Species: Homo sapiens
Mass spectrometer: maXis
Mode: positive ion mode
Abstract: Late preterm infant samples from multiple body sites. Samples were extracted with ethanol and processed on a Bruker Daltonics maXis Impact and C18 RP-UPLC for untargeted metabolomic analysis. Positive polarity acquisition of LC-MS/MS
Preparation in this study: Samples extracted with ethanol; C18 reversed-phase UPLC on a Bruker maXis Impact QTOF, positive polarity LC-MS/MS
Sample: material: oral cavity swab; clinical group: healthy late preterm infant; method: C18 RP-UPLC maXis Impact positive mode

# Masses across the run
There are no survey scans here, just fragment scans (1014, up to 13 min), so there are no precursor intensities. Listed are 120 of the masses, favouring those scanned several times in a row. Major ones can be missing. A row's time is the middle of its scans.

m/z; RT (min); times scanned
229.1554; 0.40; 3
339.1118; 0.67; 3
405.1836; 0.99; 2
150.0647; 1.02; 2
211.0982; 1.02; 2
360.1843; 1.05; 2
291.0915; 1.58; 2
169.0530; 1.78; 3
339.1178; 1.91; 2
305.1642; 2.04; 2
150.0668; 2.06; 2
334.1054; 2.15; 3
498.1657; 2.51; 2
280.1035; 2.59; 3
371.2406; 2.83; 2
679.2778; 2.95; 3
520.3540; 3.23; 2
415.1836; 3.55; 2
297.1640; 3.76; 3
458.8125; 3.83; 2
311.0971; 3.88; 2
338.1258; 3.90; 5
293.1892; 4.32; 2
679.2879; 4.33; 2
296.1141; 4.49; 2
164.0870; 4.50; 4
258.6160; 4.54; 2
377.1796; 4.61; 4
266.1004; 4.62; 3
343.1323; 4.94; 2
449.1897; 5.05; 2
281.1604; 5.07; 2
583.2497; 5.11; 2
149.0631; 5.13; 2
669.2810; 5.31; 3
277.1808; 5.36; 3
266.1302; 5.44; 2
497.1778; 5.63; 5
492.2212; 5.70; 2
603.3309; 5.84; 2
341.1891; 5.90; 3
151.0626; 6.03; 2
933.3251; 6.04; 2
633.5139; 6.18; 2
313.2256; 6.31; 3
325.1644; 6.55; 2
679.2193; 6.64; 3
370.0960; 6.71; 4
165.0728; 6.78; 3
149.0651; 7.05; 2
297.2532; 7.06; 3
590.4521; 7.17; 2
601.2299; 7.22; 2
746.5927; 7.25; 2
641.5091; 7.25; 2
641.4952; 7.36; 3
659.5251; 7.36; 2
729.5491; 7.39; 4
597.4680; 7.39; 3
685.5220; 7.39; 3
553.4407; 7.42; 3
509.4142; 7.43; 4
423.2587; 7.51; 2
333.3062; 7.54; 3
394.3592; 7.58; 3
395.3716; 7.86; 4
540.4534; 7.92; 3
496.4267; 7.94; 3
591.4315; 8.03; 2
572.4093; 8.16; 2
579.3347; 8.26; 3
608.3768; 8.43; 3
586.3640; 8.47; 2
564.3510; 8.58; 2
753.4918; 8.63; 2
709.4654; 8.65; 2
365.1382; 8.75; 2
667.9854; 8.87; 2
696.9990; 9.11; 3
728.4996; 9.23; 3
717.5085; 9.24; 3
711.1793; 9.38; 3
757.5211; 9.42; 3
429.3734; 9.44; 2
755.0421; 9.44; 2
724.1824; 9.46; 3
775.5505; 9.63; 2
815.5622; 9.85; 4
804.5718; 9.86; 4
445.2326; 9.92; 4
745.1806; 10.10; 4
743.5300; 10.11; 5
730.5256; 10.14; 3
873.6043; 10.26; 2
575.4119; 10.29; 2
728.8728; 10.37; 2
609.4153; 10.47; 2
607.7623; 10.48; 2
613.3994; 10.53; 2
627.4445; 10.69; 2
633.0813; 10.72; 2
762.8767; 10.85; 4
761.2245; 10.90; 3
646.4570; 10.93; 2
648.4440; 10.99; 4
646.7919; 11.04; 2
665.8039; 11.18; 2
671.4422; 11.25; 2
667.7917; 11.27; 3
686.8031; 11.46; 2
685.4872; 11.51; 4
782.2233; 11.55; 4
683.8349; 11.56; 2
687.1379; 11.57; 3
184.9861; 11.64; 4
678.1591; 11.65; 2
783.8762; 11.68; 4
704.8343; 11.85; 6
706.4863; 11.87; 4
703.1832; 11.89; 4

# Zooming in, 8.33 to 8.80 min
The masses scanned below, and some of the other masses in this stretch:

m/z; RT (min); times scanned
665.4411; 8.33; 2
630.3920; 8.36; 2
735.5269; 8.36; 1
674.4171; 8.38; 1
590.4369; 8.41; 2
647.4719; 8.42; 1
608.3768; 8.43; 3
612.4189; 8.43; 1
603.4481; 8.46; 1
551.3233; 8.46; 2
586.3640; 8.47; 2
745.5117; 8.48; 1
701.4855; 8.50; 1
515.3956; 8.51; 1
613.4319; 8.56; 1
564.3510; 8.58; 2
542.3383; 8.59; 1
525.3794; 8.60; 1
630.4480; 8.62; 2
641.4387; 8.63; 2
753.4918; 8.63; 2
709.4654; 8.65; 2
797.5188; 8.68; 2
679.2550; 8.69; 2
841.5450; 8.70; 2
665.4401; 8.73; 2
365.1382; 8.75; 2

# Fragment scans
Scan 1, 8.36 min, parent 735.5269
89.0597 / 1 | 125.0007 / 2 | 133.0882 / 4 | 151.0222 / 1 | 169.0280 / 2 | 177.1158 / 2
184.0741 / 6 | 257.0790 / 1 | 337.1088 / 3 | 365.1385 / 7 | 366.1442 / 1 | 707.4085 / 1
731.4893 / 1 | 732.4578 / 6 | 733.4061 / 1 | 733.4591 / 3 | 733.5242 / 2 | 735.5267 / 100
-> Low-mass fragments fit 89.0597 C4H9O2+.

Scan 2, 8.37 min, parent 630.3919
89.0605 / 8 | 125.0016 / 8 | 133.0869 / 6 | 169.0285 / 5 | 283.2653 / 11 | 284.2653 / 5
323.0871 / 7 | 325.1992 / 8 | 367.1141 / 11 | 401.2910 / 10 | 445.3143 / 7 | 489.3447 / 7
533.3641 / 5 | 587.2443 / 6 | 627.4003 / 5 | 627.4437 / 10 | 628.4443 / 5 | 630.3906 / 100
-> Low-mass fragments fit 89.0605 C4H9O2+.

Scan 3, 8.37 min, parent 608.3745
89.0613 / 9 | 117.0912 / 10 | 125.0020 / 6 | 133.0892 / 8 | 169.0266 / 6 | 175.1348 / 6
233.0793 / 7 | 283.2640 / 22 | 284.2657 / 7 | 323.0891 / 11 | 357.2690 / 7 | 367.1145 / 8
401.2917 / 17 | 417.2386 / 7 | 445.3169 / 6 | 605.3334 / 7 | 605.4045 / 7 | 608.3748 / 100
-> Low-mass fragments fit 89.0613 C4H9O2+.

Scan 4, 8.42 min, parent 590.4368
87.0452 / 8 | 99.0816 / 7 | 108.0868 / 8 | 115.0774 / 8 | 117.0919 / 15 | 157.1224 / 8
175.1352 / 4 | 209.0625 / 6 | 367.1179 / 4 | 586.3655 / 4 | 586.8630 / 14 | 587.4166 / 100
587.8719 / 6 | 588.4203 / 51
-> Low-mass fragments fit 115.0774 C6H11O2+, 87.0452 C4H7O2+.

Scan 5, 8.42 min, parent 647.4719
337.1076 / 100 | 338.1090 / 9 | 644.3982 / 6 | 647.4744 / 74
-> Tentative formulas, best first: C42H63O5+, score 0.09.

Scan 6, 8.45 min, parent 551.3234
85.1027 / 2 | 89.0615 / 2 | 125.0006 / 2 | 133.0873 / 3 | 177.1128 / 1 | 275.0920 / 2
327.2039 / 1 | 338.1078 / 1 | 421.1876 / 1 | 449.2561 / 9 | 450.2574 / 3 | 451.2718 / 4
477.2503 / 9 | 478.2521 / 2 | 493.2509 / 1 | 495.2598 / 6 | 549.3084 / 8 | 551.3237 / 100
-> Best ion formula, uncertain: C33H44FN2O4+. This scan alone may not settle the call. Estimated probability 0.73.
Structure candidates for C33H43FN2O4 [M+H]+, most likely first: Cc1nc2c(cc(C3CCC(C)(C)CC3)n2C)c(-c2cc(F)c3c(c2C)CCCO3)c1C(OC(C)(C)C)C(=O)O 0.27; not listed 0.73
Peak formulas, by exact mass: 85.1027 = C6H13+; 327.2039 = C20H27N2O2+; 477.2503 = C29H34FN2O3+ (C4H10O lost); 493.2509 = C29H34FN2O4+ (C4H10 lost); 551.3237 = C33H44FN2O4+ (precursor)

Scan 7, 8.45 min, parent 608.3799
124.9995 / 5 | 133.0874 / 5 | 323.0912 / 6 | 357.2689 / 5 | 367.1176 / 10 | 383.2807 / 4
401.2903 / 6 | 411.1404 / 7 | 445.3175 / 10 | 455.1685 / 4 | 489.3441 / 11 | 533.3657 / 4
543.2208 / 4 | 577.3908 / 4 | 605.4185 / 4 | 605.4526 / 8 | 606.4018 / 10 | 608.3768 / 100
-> Not annotated.

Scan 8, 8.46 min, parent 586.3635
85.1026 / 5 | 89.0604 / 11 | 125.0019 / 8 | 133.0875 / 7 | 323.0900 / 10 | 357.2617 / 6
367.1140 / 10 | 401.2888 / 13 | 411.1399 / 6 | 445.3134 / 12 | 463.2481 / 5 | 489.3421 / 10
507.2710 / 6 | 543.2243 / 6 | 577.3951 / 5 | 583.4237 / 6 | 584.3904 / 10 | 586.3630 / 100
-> Low-mass fragments fit 89.0604 C4H9O2+, 85.1026 C6H13+.

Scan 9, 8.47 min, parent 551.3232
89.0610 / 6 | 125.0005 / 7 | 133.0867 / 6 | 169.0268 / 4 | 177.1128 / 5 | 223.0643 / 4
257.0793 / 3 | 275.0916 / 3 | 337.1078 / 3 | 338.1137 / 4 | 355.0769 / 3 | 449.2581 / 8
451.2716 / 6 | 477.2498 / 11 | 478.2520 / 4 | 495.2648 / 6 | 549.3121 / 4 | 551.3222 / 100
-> Best ion formula, uncertain: C33H44FN2O4+. This scan alone may not settle the call. Estimated probability 0.71.
Structure candidates for C33H43FN2O4 [M+H]+, most likely first: Cc1nc2c(cc(C3CCC(C)(C)CC3)n2C)c(-c2cc(F)c3c(c2C)CCCO3)c1C(OC(C)(C)C)C(=O)O 0.27; not listed 0.73
Peak formulas, by exact mass: 477.2498 = C30H34FO4+ (C3H10N2 lost); 495.2648 = C29H36FN2O4+ (C4H8 lost)

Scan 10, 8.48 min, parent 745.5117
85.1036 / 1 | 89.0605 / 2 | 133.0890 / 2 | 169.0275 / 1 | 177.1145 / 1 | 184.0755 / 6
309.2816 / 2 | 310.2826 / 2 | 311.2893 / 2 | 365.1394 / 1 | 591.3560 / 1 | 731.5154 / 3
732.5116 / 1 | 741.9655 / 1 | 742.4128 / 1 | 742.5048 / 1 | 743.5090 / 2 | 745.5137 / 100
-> Low-mass fragments fit 89.0605 C4H9O2+.

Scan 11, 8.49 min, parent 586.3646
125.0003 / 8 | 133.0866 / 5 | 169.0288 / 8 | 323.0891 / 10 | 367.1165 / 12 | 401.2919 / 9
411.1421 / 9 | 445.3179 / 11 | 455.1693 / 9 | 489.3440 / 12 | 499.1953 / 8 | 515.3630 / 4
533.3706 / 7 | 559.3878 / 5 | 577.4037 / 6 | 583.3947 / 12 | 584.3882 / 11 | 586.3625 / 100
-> No annotation.

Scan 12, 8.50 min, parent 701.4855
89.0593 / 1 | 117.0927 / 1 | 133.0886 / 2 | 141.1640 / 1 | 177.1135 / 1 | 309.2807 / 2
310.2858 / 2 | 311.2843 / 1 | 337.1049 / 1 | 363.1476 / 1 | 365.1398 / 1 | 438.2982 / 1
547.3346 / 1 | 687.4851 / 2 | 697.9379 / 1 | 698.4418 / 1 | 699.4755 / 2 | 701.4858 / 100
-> Best ion formula, uncertain: C36H70NaO11+. This scan alone may not settle the call.

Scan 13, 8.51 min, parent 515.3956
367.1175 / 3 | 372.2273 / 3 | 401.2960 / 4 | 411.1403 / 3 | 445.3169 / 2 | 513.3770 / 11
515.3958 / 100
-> Best ion formula, uncertain: C29H55O7+.

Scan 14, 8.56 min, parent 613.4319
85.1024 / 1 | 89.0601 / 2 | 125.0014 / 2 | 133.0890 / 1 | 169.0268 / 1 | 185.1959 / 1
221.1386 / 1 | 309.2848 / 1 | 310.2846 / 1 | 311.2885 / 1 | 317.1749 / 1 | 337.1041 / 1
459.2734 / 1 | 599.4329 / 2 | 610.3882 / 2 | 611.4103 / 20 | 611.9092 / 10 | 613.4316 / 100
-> Composition C32H62NaO9+; not identified further. This ion alone may not settle the call.

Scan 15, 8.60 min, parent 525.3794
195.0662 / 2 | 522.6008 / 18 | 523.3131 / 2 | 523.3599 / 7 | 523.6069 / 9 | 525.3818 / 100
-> Best ion formula, uncertain: C28H54NaO7+. This scan alone may not settle the call.

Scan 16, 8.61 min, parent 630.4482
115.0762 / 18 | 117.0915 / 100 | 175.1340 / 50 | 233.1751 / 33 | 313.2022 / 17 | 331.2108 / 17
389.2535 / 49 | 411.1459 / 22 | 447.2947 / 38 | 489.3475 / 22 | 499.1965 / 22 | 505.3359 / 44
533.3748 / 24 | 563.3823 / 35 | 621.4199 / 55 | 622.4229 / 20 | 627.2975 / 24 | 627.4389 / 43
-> Not annotated.

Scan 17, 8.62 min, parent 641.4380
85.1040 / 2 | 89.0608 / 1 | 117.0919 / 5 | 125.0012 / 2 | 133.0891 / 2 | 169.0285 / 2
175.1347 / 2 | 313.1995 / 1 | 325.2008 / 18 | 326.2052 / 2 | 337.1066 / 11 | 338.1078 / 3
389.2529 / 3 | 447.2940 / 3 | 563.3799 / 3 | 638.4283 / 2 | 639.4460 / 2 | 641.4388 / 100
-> Low-mass fragments fit 89.0608 C4H9O2+.

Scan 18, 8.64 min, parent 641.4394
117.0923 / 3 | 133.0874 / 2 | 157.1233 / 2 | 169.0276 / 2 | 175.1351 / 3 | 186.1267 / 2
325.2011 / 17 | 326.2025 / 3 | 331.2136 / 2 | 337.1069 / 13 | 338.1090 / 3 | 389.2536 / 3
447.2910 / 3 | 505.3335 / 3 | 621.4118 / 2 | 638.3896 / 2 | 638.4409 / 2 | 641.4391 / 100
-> Unknown.

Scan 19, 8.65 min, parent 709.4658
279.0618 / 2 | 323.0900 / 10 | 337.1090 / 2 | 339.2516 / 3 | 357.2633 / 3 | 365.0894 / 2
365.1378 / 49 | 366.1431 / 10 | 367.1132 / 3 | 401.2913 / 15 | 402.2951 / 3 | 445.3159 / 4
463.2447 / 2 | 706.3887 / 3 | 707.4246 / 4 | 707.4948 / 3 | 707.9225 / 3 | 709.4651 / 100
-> Tentative formulas, best first: C36H70O11P+, score 0.11.

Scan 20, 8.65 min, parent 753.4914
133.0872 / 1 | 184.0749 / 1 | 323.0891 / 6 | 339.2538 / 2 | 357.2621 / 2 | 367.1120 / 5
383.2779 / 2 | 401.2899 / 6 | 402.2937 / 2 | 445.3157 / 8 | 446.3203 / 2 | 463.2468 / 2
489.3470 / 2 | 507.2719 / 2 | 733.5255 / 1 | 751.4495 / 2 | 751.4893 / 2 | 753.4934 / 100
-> Tentative formulas, best first: C45H69O9+, score 0.14.

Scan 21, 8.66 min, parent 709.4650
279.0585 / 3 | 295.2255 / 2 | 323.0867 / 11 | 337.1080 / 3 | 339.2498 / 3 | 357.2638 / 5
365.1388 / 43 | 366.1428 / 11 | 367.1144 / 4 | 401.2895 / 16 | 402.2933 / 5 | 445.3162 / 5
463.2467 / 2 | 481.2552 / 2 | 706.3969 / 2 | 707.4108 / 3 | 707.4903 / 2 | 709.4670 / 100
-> Tentative formulas, best first: C43H65O8+, score 0.09.

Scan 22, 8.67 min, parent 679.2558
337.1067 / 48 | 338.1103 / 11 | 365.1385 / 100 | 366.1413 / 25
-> Tentative formulas, best first: C40H39O10+, score 0.17.

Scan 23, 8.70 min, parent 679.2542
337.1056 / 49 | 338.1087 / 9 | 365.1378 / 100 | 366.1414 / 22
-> Tentative formulas, best first: C40H39O10+, score 0.13.

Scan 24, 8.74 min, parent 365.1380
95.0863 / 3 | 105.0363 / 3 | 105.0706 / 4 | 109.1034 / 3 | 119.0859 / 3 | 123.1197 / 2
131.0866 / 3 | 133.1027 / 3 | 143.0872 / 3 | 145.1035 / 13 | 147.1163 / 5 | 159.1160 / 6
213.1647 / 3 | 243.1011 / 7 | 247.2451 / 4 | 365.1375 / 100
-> Best ion formula, uncertain: C22H21O5+. Estimated probability 0.68.
Peak formulas, by exact mass: 95.0863 = C7H11+; 105.0706 = C8H9+; 119.0859 = C9H11+; 131.0866 = C10H11+; 133.1027 = C10H13+; 143.0872 = C11H11+; 147.1163 = C11H15+; 159.1160 = C12H15+; 243.1011 = C15H15O3+; 365.1375 = C22H21O5+ (precursor)

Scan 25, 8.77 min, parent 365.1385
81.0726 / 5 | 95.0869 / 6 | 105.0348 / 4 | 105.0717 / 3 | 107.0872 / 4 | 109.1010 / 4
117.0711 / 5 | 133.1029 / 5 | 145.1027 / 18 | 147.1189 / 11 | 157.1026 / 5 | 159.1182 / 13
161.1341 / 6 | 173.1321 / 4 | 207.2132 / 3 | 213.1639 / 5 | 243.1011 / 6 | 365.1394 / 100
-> Best ion formula, uncertain: C22H21O5+. Estimated probability 0.68.
Peak formulas, by exact mass: 95.0869 = C7H11+; 105.0348 = C7H5O+; 105.0717 = C8H9+; 107.0872 = C8H11+; 109.1010 = C8H13+; 117.0711 = C9H9+; 133.1029 = C10H13+; 145.1027 = C11H13+; 147.1189 = C11H15+; 157.1026 = C12H13+; 159.1182 = C12H15+; 243.1011 = C15H15O3+; 365.1394 = C22H21O5+ (precursor)

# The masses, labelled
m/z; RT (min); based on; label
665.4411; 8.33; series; probably an ethoxylated polymer, in a series with steps of C2H4O
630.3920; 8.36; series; probably an ethoxylated polymer, in a series with steps of C2H4O
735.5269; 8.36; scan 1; not assigned
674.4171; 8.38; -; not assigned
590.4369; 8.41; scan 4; not assigned
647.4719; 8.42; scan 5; not assigned
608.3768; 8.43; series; probably an ethoxylated polymer, in a series with steps of C2H4O
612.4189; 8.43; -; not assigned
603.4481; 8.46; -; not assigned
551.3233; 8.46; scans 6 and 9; tentatively C33H44FN2O4+
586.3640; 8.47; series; probably an ethoxylated polymer, in a series with steps of C2H4O
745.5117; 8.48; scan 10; not assigned
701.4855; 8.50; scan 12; tentatively C36H70NaO11+
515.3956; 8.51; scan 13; tentatively C29H55O7+
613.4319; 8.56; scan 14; probably C32H62NaO9+
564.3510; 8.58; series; probably an ethoxylated polymer, in a series with steps of C2H4O
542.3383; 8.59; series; probably an ethoxylated polymer, in a series with steps of C2H4O
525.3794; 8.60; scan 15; tentatively C28H54NaO7+
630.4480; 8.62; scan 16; not assigned
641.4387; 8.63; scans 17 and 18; not assigned
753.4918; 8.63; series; probably an ethoxylated polymer, in a series with steps of C2H4O
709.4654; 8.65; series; probably an ethoxylated polymer, in a series with steps of C2H4O
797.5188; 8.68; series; probably an ethoxylated polymer, in a series with steps of C2H4O
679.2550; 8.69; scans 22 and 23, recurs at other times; not assigned (perhaps background, or a peak's tail)
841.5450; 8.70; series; probably an ethoxylated polymer, in a series with steps of C2H4O
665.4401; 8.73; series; probably an ethoxylated polymer, in a series with steps of C2H4O
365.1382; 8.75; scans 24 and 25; tentatively C22H21O5+